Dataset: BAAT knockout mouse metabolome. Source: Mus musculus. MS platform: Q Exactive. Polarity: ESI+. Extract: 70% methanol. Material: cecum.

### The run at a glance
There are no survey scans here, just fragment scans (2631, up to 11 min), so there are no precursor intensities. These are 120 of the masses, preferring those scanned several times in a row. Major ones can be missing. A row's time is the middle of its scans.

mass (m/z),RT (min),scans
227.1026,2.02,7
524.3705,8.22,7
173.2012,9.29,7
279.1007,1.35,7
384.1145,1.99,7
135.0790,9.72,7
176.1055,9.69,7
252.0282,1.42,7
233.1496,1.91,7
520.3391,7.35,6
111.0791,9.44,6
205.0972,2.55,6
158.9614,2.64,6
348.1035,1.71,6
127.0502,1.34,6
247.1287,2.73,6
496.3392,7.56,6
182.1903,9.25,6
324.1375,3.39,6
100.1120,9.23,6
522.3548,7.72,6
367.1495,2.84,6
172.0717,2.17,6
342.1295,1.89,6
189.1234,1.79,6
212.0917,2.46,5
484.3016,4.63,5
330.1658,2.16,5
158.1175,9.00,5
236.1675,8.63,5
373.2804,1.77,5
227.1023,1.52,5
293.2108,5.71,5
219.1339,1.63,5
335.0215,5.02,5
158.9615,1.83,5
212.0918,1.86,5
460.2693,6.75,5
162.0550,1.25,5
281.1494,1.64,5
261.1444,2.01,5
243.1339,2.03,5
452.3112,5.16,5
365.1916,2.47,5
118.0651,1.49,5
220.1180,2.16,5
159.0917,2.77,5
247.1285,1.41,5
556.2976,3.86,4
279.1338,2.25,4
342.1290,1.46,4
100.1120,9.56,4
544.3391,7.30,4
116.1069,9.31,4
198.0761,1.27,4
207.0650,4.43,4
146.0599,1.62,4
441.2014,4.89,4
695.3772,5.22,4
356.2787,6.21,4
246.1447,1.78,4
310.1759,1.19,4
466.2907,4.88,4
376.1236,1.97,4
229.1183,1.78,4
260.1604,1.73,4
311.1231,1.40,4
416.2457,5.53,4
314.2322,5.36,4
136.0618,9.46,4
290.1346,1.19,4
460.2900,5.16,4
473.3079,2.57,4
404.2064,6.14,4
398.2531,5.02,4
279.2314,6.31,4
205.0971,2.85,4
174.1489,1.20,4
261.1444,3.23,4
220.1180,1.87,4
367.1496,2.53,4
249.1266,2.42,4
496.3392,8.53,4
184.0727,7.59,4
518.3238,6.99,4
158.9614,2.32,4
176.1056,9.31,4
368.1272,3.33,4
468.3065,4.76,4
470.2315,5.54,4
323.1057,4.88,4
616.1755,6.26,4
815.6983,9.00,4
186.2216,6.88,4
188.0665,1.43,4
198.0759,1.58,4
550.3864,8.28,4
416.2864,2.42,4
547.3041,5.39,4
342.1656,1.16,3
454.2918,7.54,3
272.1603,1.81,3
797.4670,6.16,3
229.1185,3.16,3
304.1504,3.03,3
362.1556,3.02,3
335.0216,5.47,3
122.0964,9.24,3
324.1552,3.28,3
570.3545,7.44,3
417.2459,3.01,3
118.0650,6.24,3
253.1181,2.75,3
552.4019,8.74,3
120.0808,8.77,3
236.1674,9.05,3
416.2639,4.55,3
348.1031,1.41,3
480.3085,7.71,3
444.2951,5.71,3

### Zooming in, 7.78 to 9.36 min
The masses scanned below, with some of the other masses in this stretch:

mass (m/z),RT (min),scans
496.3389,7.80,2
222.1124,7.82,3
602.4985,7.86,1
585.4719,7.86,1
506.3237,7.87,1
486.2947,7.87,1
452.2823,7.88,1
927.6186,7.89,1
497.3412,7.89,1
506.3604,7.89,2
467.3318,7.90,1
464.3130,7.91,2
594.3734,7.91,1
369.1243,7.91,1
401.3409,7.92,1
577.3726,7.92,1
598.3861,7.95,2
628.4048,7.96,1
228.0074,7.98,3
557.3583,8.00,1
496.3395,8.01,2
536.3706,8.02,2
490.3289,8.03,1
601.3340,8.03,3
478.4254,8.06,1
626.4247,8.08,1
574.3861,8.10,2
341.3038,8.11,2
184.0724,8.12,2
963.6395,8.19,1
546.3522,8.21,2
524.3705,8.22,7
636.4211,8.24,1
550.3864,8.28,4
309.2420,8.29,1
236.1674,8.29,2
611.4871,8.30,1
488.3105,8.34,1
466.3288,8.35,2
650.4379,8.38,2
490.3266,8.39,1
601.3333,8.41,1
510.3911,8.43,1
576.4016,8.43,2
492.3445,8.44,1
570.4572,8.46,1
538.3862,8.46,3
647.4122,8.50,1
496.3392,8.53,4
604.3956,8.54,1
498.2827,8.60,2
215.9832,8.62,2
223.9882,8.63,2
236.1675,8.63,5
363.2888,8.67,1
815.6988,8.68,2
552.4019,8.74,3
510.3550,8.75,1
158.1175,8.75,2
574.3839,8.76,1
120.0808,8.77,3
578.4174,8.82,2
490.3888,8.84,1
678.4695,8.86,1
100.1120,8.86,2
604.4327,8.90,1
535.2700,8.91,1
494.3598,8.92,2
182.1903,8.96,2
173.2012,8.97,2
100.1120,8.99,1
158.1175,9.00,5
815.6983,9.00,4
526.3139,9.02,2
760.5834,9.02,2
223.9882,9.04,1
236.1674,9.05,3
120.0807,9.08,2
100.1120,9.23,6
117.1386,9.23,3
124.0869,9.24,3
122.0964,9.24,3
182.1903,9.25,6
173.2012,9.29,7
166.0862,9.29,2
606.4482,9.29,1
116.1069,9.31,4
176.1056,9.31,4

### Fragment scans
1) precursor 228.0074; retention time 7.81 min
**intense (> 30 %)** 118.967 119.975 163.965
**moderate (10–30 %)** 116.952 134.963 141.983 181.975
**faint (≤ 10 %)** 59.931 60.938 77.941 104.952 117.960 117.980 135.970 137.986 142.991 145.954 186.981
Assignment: Likely inorganic or metal-containing ion. Confidence 0.80.

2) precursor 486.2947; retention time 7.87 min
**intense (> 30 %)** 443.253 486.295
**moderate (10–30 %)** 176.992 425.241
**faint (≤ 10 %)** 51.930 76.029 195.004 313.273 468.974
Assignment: Probably LPE O-18:2, C23H46NO6P, as [M+Na]+. Confidence 0.88.
Peak assignments: m/z 486.295 precursor; m/z 443.253 C21H41NaO6P+ loss of C2H5N; m/z 425.241 C21H39NaO5P+ loss of C2H7NO; m/z 313.273 C19H37O3+; m/z 176.992 C3H7NaO5P+

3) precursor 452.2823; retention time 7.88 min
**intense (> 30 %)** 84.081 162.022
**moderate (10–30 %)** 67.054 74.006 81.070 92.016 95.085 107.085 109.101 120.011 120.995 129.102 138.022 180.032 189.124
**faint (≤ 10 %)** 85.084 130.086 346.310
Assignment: Tentative composition C25H42NO4S+. Confidence 0.74.
Peak assignments: m/z 346.310 C23H40NO+; m/z 180.032 C5H10NO4S+; m/z 162.022 C5H8NO3S+; m/z 138.022 C3H8NO3S+; m/z 130.086 C6H12NO2+; m/z 120.995 C3H5O3S+; m/z 120.011 C3H6NO2S+; m/z 109.101 C8H13+; m/z 107.085 C8H11+; m/z 95.085 C7H11+; m/z 92.016 C2H6NOS+; m/z 84.081 C5H10N+; m/z 81.070 C6H9+; m/z 74.006 C2H4NS+; m/z 67.054 C5H7+
Chance of each structure for C25H41NO4S [M+H]+: CC(=O)NC(CS(=O)CC=C(C)CCC=C(C)CCC=C(C)CCC=C(C)C)C(=O)O (52%); none of these (48%)

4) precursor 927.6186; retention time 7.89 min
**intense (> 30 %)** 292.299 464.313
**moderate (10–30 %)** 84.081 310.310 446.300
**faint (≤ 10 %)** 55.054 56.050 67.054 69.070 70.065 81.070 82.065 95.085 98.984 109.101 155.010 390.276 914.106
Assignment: Elutes with scan 2, and together they fit one molecule, C23H46NO6P, as [M+Na]+ there and [2M+H]+ here. That would make the ion C46H93N2O12P2+.
Peak assignments: m/z 464.313 C23H47NO6P+; m/z 310.310 C20H40NO+; m/z 292.299 C20H38N+; m/z 155.010 C3H8O5P+; m/z 98.984 H4O4P+; m/z 95.085 C7H11+; m/z 84.081 C5H10N+; m/z 81.070 C6H9+; m/z 70.065 C4H8N+; m/z 69.070 C5H9+; m/z 67.054 C5H7+; m/z 55.054 C4H7+

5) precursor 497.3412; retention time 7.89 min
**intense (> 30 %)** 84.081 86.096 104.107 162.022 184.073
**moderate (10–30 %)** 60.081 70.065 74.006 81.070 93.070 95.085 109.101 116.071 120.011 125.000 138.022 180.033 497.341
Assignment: Tentative composition C24H51NO7P+. The selected precursor is its M+1 isotope peak. Confidence 0.83.

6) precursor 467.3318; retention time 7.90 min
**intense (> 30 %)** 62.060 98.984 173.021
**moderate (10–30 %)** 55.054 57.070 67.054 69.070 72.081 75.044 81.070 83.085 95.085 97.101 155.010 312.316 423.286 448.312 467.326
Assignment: Probably LPE O-18:1, C23H48NO6P, as [M+H]+. The selected precursor is its M+1 isotope peak. Confidence 0.78.

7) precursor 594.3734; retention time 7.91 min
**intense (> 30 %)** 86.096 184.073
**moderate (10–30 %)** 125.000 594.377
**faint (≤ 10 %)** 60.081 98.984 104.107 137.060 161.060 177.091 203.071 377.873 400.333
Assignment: Probably PC 21:1;O, C29H57NO9P, as [M]+. Confidence 0.84.
Peak assignments: m/z 594.377 precursor; m/z 184.073 C5H15NO4P+; m/z 137.060 C8H9O2+; m/z 125.000 C2H6O4P+; m/z 86.096 C5H12N+; m/z 60.081 C3H10N+

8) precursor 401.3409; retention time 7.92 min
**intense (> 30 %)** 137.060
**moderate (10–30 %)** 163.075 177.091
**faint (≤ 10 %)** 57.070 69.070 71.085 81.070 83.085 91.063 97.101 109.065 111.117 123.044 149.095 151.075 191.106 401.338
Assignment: Composition C27H45O2+; not identified further. Confidence 0.99. Class: Prenol lipids.
Peak assignments: m/z 401.338 precursor; m/z 191.106 C12H15O2+; m/z 177.091 C11H13O2+; m/z 163.075 C10H11O2+; m/z 137.060 C8H9O2+; m/z 123.044 C7H7O2+; m/z 109.065 C7H9O+; m/z 81.070 C6H9+; m/z 57.070 C4H9+

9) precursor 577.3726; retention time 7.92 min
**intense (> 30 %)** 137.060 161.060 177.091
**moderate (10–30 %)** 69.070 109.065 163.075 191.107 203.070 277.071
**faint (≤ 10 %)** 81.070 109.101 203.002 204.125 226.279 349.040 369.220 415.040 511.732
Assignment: Tentative formulas, best first: C33H53O8+, score 0.83. The first would be C33H52O8 as [M+H]+. If C33H53O8+: assigned ions: 277.071 C14H13O6+, 203.070 C12H11O3+, 191.107 C12H15O2+, 177.091 C11H13O2+, 163.075 C10H11O2+, 161.060 C10H9O2+, 137.060 C8H9O2+, 109.101 C8H13+, 109.065 C7H9O+, 81.070 C6H9+, 69.070 C5H9+. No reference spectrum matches.

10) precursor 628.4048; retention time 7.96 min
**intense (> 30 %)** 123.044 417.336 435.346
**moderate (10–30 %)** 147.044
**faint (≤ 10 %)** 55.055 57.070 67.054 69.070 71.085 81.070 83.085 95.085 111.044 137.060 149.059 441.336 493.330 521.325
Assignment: Likely formula C33H54O10 ([M+NH4]+, ion C33H58NO10+). Confidence 0.94.
Peak assignments: m/z 435.346 C27H47O4+; m/z 417.336 C27H45O3+; m/z 147.044 C9H7O2+; m/z 137.060 C8H9O2+; m/z 123.044 C7H7O2+; m/z 95.085 C7H11+; m/z 83.085 C6H11+; m/z 81.070 C6H9+; m/z 69.070 C5H9+; m/z 67.054 C5H7+; m/z 57.070 C4H9+; m/z 55.055 C4H7+
Chance of each structure for C33H54O10 [M+NH4]+: O=C(O)CCCCCCCCCCCCCCCCCCCCc1cc(O)cc(OC2OC(C(=O)O)C(O)C(O)C2O)c1 (in silico) (17%); none of these (83%)

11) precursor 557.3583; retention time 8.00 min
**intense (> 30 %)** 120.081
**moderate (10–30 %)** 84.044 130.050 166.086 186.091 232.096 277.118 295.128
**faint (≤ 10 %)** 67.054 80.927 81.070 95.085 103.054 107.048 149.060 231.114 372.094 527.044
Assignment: Likely formula C32H48N2O6 ([M+H]+, ion C32H49N2O6+). Confidence 0.92. Class: Carboxylic acids and derivatives.
Peak assignments: m/z 295.128 C14H19N2O5+; m/z 277.118 C14H17N2O4+; m/z 232.096 C13H14NO3+; m/z 231.114 C13H15N2O2+; m/z 186.091 C12H12NO+; m/z 166.086 C9H12NO2+; m/z 130.050 C5H8NO3+; m/z 120.081 C8H10N+; m/z 103.054 C8H7+; m/z 95.085 C7H11+; m/z 84.044 C4H6NO+; m/z 81.070 C6H9+; m/z 67.054 C5H7+
Chance of each structure for C32H48N2O6 [M+H]+: CCCCCC=CCC=CCCCCCCCC(=O)NC(CCC(=O)NC(Cc1ccccc1)C(=O)O)C(=O)O (in silico) (22%); none of these (78%)

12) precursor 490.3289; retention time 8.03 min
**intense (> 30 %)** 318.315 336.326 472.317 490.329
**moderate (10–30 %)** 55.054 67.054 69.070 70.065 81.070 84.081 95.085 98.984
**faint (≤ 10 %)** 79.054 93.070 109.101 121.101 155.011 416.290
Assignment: Likely formula C25H48NO6P ([M+H]+, ion C25H49NO6P+). Confidence 0.91. Class: Glycerophospholipids.
Peak assignments: m/z 490.329 precursor; m/z 472.317 C25H47NO5P+ loss of H2O; m/z 336.326 C22H42NO+; m/z 318.315 C22H40N+; m/z 155.011 C3H8O5P+; m/z 121.101 C9H13+; m/z 109.101 C8H13+; m/z 98.984 H4O4P+; m/z 95.085 C7H11+; m/z 93.070 C7H9+; m/z 84.081 C5H10N+; m/z 81.070 C6H9+; m/z 79.054 C6H7+; m/z 70.065 C4H8N+; m/z 69.070 C5H9+; m/z 67.054 C5H7+; m/z 55.054 C4H7+
Chance of each structure for C25H48NO6P [M+H]+: CCCCCC=CCC=CCC=CCCCCCCCNCCOP(=O)(O)OCC(O)CO (in silico) (6%); none of these (94%)

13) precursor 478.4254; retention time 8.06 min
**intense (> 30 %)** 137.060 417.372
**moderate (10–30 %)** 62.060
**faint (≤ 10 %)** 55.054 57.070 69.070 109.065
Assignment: Tentative composition C30H56NO3+. Confidence 0.77.
Peak assignments: m/z 417.372 C28H49O2+ loss of C2H7NO; m/z 137.060 C8H9O2+; m/z 62.060 C2H8NO+

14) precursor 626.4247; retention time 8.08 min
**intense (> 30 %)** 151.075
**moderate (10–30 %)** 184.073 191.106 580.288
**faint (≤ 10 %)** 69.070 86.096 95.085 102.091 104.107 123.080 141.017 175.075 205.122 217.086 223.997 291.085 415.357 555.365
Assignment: Likely formula C34H56O9 ([M+NH4]+, ion C34H60NO9+). Confidence 0.92. Class: Prenol lipids.
Peak assignments: m/z 415.357 C28H47O2+; m/z 217.086 C13H13O3+; m/z 205.122 C13H17O2+; m/z 191.106 C12H15O2+; m/z 175.075 C11H11O2+; m/z 151.075 C9H11O2+; m/z 141.017 C6H5O4+; m/z 95.085 C7H11+; m/z 69.070 C5H9+

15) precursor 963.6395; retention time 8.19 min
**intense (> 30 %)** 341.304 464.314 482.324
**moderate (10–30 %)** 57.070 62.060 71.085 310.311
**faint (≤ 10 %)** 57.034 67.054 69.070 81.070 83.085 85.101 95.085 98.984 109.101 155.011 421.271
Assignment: Composition C46H97N2O14P2+; not identified further. Confidence 0.96. Class: Glycerophospholipids.
Peak assignments: m/z 482.324 C23H49NO7P+; m/z 464.314 C23H47NO6P+; m/z 421.271 C21H42O6P+; m/z 341.304 C21H41O3+; m/z 310.311 C20H40NO+; m/z 155.011 C3H8O5P+; m/z 109.101 C8H13+; m/z 98.984 H4O4P+; m/z 95.085 C7H11+; m/z 85.101 C6H13+; m/z 81.070 C6H9+; m/z 71.085 C5H11+; m/z 62.060 C2H8NO+; m/z 57.070 C4H9+

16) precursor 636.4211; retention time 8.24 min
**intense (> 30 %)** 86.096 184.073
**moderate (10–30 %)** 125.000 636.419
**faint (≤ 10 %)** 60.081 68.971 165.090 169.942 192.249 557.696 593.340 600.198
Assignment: Composition C32H63NO9P+; not identified further. Confidence 0.99. Class: Glycerophospholipids.
Peak assignments: m/z 636.419 precursor; m/z 184.073 C5H15NO4P+; m/z 165.090 C10H13O2+; m/z 125.000 C2H6O4P+; m/z 86.096 C5H12N+; m/z 60.081 C3H10N+

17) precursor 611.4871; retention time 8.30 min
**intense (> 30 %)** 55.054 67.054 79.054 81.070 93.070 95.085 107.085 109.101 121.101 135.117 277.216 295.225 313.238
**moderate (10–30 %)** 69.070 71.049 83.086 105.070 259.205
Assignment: Tentative composition C36H67O7+. Confidence 0.77.
Peak assignments: m/z 277.216 C18H29O2+; m/z 259.205 C18H27O+; m/z 135.117 C10H15+; m/z 121.101 C9H13+; m/z 109.101 C8H13+; m/z 107.085 C8H11+; m/z 105.070 C8H9+; m/z 95.085 C7H11+; m/z 93.070 C7H9+; m/z 83.086 C6H11+; m/z 81.070 C6H9+; m/z 79.054 C6H7+; m/z 71.049 C4H7O+; m/z 69.070 C5H9+; m/z 67.054 C5H7+; m/z 55.054 C4H7+
Chance of each structure for C36H68O8 [M+H-H2O]+: CCCCCC=CCC(O)C(O)CCCCCCCC(=O)OC(CCCCCCCC(=O)O)C(O)CCCCCCCCO (in silico) (7%); CCCCCC=CCC(O)C(O)CCCCCCCC(=O)OC(CCCCCCCC(=O)O)C(O)CC(O)CCCCCC (in silico) (6%); none of these (87%)

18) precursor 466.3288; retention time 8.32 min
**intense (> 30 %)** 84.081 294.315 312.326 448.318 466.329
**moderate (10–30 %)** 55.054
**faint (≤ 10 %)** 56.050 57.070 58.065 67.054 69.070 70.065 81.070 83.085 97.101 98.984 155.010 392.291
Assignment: Composition C23H49NO6P+; not identified further. Confidence 1.00. Class: Glycerophospholipids.
Peak assignments: m/z 466.329 precursor; m/z 448.318 C23H47NO5P+ loss of H2O; m/z 392.291 C20H43NO4P+ loss of C3H6O2; m/z 312.326 C20H42NO+; m/z 294.315 C20H40N+; m/z 155.010 C3H8O5P+; m/z 98.984 H4O4P+; m/z 84.081 C5H10N+; m/z 83.085 C6H11+; m/z 81.070 C6H9+; m/z 70.065 C4H8N+; m/z 69.070 C5H9+; m/z 67.054 C5H7+; m/z 58.065 C3H8N+; m/z 57.070 C4H9+; m/z 56.050 C3H6N+; m/z 55.054 C4H7+

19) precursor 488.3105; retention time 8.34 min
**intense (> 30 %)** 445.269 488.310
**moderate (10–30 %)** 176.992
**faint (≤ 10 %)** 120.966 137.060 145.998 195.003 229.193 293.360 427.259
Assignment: Probably LPE O-18:1, C23H48NO6P, as [M+Na]+. Confidence 0.72.
Peak assignments: m/z 488.310 precursor; m/z 445.269 C21H43NaO6P+ loss of C2H5N; m/z 427.259 C21H41NaO5P+ loss of C2H7NO; m/z 176.992 C3H7NaO5P+; m/z 145.998 C2H6NNaO3P+

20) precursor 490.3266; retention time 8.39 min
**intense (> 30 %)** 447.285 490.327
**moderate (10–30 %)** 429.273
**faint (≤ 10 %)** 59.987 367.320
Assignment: Probably LPE O-18:0, C23H50NO6P, as [M+Na]+. Confidence 0.83.
Peak assignments: m/z 490.327 precursor; m/z 447.285 C21H45NaO6P+ loss of C2H5N; m/z 429.273 C21H43NaO5P+ loss of C2H7NO

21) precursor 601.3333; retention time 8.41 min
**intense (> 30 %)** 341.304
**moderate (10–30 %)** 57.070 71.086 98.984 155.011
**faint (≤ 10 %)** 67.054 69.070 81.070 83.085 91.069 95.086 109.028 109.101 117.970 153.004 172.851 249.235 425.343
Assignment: Probably LPI 18:0, C27H53O12P, as [M+H]+. Confidence 0.76.
Peak assignments: m/z 341.304 C21H41O3+; m/z 155.011 C3H8O5P+; m/z 109.101 C8H13+; m/z 109.028 C6H5O2+; m/z 98.984 H4O4P+; m/z 95.086 C7H11+; m/z 83.085 C6H11+; m/z 81.070 C6H9+; m/z 71.086 C5H11+; m/z 69.070 C5H9+; m/z 67.054 C5H7+; m/z 57.070 C4H9+

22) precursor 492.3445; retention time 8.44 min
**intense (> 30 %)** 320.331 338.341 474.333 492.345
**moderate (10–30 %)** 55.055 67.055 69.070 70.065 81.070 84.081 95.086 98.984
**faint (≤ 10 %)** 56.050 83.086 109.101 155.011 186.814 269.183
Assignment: Lipid LPE O-20:2 (C25H50NO6P, [M+H]+); chains and positions are not fixed. Confidence 0.91.
Peak assignments: m/z 492.345 precursor; m/z 474.333 C25H49NO5P+ loss of H2O; m/z 338.341 C22H44NO+; m/z 320.331 C22H42N+; m/z 155.011 C3H8O5P+; m/z 109.101 C8H13+; m/z 98.984 H4O4P+; m/z 95.086 C7H11+; m/z 84.081 C5H10N+; m/z 83.086 C6H11+; m/z 81.070 C6H9+; m/z 70.065 C4H8N+; m/z 69.070 C5H9+; m/z 67.055 C5H7+; m/z 56.050 C3H6N+; m/z 55.055 C4H7+

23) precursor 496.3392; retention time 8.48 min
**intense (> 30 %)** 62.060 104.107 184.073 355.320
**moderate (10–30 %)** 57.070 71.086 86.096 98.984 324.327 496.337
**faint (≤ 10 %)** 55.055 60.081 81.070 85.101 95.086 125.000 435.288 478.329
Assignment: Composition C24H51NO7P+; not identified further. Confidence 1.00. Class: Glycerophospholipids.
Peak assignments: m/z 496.337 precursor; m/z 478.329 C24H49NO6P+ loss of H2O; m/z 355.320 C22H43O3+; m/z 184.073 C5H15NO4P+; m/z 125.000 C2H6O4P+; m/z 104.107 C5H14NO+; m/z 98.984 H4O4P+; m/z 95.086 C7H11+; m/z 86.096 C5H12N+; m/z 85.101 C6H13+; m/z 81.070 C6H9+; m/z 71.086 C5H11+; m/z 62.060 C2H8NO+; m/z 60.081 C3H10N+; m/z 57.070 C4H9+; m/z 55.055 C4H7+

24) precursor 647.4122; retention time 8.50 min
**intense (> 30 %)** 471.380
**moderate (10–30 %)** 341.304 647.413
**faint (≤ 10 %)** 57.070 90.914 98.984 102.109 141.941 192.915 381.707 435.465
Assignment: Precursor loses C6H8O6 to 471.380. Tentative formulas, best first: C35H60NaO9+, score 0.58. The first would be C35H60O9 as [M+Na]+. If C35H60NaO9+: assigned ions: 471.380 C29H52NaO3+, 341.304 C21H41O3+, 57.070 C4H9+. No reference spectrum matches.

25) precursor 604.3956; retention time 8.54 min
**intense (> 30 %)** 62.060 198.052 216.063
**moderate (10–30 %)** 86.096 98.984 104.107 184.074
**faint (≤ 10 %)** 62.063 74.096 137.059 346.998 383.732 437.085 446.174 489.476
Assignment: Small ions: 104.107 C5H14NO+, 86.096 C5H12N+, 74.096 C4H12N+, 62.060 C2H8NO+. Commonly read as 104.107 (choline), though other structures fit. Tentative formulas, best first: C31H59NO8P+, score 0.35. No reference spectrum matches.

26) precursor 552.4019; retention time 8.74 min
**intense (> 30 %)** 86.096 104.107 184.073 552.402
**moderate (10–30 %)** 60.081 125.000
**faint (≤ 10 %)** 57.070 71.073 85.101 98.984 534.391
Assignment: LPC 20:0, C28H58NO7P, [M+H]+; lysophosphatidylcholine by its class-specific fragments.
Peak assignments: m/z 552.402 precursor; m/z 534.391 C28H57NO6P+ loss of H2O; m/z 184.073 C5H15NO4P+; m/z 125.000 C2H6O4P+; m/z 104.107 C5H14NO+; m/z 86.096 C5H12N+; m/z 60.081 C3H10N+

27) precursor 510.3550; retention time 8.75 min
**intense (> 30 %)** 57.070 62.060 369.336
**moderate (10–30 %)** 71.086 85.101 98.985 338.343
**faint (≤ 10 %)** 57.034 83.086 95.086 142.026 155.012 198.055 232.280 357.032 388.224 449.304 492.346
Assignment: [M+H]+ of LPE 20:0, C25H52NO7P (rule-based lipid annotation). The spectrum gives chain length, not branching or attachment site.
Peak assignments: m/z 492.346 C25H51NO6P+ loss of H2O; m/z 369.336 C23H45O3+; m/z 142.026 C2H9NO4P+; m/z 98.985 H4O4P+; m/z 95.086 C7H11+; m/z 85.101 C6H13+; m/z 83.086 C6H11+; m/z 71.086 C5H11+; m/z 62.060 C2H8NO+; m/z 57.070 C4H9+; m/z 57.034 C3H5O+

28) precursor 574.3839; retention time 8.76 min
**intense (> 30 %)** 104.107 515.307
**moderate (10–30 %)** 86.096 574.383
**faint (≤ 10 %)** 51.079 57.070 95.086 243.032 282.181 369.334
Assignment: Comes out with scan 26, and the two masses fit one molecule, C28H58NO7P, as [M+H]+ there and [M+Na]+ here. The ion is then C28H58NNaO7P+.
Peak assignments: m/z 574.383 precursor; m/z 104.107 C5H14NO+; m/z 95.086 C7H11+; m/z 86.096 C5H12N+; m/z 57.070 C4H9+

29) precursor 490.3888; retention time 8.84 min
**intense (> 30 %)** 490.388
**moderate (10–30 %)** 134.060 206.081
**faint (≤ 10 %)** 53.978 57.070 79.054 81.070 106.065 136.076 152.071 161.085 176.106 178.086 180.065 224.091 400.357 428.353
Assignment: Composition C30H52NO4+; not identified further. Confidence 0.99.
Peak assignments: m/z 490.388 precursor; m/z 428.353 C28H46NO2+ loss of C2H6O2; m/z 400.357 C27H46NO+ loss of C3H6O3; m/z 224.091 C11H14NO4+; m/z 206.081 C11H12NO3+; m/z 180.065 C9H10NO3+; m/z 178.086 C10H12NO2+; m/z 176.106 C11H14NO+; m/z 152.071 C8H10NO2+; m/z 136.076 C8H10NO+; m/z 134.060 C8H8NO+; m/z 106.065 C7H8N+; m/z 81.070 C6H9+; m/z 79.054 C6H7+; m/z 57.070 C4H9+

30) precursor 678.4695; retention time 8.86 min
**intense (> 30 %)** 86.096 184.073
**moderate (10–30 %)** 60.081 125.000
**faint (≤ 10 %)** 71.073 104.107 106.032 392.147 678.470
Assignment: Composition C35H69NO9P+; not identified further. Confidence 0.98. Class: Glycerophospholipids.
Peak assignments: m/z 678.470 precursor; m/z 184.073 C5H15NO4P+; m/z 125.000 C2H6O4P+; m/z 86.096 C5H12N+; m/z 60.081 C3H10N+

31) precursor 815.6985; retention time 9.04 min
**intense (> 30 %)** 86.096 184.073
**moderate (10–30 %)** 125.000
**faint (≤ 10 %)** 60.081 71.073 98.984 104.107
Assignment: [M+H]+ of SM 42:1;O2, C47H95N2O6P (rule-based lipid annotation). Only the total of carbons and double bonds is known.
Peak assignments: m/z 184.073 C5H15NO4P+; m/z 125.000 C2H6O4P+; m/z 104.107 C5H14NO+; m/z 86.096 C5H12N+; m/z 60.081 C3H10N+

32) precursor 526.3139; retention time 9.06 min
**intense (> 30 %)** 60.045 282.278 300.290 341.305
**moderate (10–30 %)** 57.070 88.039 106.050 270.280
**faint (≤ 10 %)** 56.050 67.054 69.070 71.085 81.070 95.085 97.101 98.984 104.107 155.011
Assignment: Likely formula C24H48NO9P ([M+H]+, ion C24H49NO9P+). Confidence 0.79. Class: Glycerophospholipids.
Peak assignments: m/z 341.305 C21H41O3+; m/z 300.290 C18H38NO2+; m/z 282.278 C18H36NO+; m/z 270.280 C17H36NO+; m/z 155.011 C3H8O5P+; m/z 106.050 C3H8NO3+; m/z 104.107 C5H14NO+; m/z 98.984 H4O4P+; m/z 97.101 C7H13+; m/z 95.085 C7H11+; m/z 88.039 C3H6NO2+; m/z 81.070 C6H9+; m/z 71.085 C5H11+; m/z 69.070 C5H9+; m/z 67.054 C5H7+; m/z 60.045 C2H6NO+; m/z 57.070 C4H9+; m/z 56.050 C3H6N+

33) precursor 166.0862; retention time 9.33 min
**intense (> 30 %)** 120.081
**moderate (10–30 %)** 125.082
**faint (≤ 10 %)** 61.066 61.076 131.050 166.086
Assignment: Likely formula C9H11NO2 ([M+H]+, ion C9H12NO2+). Confidence 0.98.
Peak assignments: m/z 166.086 precursor; m/z 131.050 C9H7O+ loss of H2O + NH3; m/z 120.081 C8H10N+ loss of CH2O2
Chance of each structure for C9H11NO2 [M+H]+: Phenylalanine, NC(Cc1ccccc1)C(=O)O (38%); none of these (62%)

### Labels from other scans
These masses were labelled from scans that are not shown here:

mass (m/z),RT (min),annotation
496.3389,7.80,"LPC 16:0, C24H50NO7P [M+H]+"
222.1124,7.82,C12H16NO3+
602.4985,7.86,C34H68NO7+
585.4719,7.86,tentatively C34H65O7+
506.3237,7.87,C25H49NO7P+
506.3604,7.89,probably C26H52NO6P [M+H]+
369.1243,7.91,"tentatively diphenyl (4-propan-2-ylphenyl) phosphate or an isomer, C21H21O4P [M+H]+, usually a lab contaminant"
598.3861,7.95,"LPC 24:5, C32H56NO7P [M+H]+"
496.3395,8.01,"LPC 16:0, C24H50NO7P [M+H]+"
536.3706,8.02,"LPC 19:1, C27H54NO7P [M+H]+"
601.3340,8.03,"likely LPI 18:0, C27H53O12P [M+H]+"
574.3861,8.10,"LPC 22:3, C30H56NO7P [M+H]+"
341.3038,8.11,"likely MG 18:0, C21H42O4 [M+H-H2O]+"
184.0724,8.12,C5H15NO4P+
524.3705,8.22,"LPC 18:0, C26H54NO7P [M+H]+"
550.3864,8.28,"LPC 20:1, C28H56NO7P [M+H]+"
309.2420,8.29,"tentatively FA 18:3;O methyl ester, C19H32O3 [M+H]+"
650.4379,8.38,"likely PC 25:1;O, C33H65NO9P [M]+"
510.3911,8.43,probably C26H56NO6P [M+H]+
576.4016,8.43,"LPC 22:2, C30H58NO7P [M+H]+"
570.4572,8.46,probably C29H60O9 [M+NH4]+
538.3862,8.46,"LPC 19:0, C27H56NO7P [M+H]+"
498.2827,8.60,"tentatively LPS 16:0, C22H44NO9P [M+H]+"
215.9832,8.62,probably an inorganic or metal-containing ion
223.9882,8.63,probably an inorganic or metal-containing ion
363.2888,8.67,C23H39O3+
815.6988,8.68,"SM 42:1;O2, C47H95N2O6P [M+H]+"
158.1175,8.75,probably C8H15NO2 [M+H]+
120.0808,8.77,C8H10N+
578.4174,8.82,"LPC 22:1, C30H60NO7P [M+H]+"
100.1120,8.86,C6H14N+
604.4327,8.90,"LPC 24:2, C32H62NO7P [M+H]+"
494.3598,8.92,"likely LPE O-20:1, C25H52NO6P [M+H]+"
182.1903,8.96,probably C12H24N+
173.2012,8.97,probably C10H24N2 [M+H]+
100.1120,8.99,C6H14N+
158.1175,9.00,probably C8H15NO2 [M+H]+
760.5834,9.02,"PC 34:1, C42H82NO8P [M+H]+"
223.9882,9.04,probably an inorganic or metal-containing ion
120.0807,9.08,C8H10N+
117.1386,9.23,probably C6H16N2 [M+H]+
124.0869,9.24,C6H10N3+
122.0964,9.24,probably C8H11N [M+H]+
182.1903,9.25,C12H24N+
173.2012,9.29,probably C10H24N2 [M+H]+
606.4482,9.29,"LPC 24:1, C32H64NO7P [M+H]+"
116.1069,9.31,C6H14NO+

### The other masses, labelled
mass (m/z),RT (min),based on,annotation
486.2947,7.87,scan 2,"likely LPE O-18:2, C23H46NO6P [M+Na]+"
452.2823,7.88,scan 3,tentatively C25H42NO4S+
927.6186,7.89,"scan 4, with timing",probably [2M+H]+ of the molecule that gives 486.2947 (likely LPE O-18:2)
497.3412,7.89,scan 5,perhaps an isotope peak of C24H51NO7P+
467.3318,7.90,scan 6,perhaps an isotope peak of C23H49NO6P+
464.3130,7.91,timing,probably [M+H]+ of the molecule that gives 486.2947 (likely LPE O-18:2)
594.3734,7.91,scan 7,"likely PC 21:1;O, C29H57NO9P [M]+"
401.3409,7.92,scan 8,C27H45O2+
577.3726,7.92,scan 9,no label
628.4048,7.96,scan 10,probably C33H54O10 [M+NH4]+
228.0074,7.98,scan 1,probably an inorganic or metal-containing ion
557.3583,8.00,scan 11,probably C32H48N2O6 [M+H]+
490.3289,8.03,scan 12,probably C25H48NO6P [M+H]+
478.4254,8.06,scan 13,tentatively C30H56NO3+
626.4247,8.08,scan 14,probably C34H56O9 [M+NH4]+
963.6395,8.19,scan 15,C46H97N2O14P2+
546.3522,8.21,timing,probably [M+Na]+ of the molecule that gives 524.3705 (LPC 18:0)
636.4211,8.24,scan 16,C32H63NO9P+
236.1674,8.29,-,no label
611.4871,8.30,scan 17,tentatively C36H67O7+
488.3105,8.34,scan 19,"likely LPE O-18:1, C23H48NO6P [M+Na]+"
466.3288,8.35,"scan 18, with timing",probably [M+H]+ of the molecule that gives 488.3105 (likely LPE O-18:1)
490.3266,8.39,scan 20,"likely LPE O-18:0, C23H50NO6P [M+Na]+"
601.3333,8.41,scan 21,"likely LPI 18:0, C27H53O12P [M+H]+"
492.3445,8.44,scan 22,"LPE O-20:2, C25H50NO6P [M+H]+"
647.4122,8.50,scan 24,no label
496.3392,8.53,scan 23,C24H51NO7P+
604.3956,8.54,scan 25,no label
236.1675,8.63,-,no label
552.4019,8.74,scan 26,"LPC 20:0, C28H58NO7P [M+H]+"
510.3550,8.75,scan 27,"LPE 20:0, C25H52NO7P [M+H]+"
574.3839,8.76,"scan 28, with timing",probably [M+Na]+ of the molecule that gives 552.4019 (LPC 20:0)
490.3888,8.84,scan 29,C30H52NO4+
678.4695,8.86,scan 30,C35H69NO9P+
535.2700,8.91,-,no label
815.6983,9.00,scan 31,"SM 42:1;O2, C47H95N2O6P [M+H]+"
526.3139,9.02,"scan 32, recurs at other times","probably C24H48NO9P [M+H]+ (perhaps background, or a peak's tail)"
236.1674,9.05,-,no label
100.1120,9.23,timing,probably [M+H-NH3]+ of the molecule that gives 117.1386 (C6H16N2)
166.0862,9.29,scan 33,probably C9H11NO2 [M+H]+
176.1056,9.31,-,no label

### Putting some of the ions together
- At 7.87 min, 3 masses probably come from one molecule, likely LPE O-18:2 (C23H46NO6P): 486.2947 [M+Na]+, 464.3130 [M+H]+ and 927.6186 [2M+H]+.
- At 8.22 min, 2 masses probably come from one molecule, LPC 18:0 (C26H54NO7P): 524.3705 [M+H]+ and 546.3522 [M+Na]+.
- At 8.34 min, 2 masses probably come from one molecule, likely LPE O-18:1 (C23H48NO6P): 488.3105 [M+Na]+ and 466.3288 [M+H]+.
- At 8.74 min, 2 masses probably come from one molecule, LPC 20:0 (C28H58NO7P): 552.4019 [M+H]+ and 574.3839 [M+Na]+.
- At 9.23 min, 2 masses probably come from one molecule, C6H16N2: 117.1386 [M+H]+ and 100.1120 [M+H-NH3]+.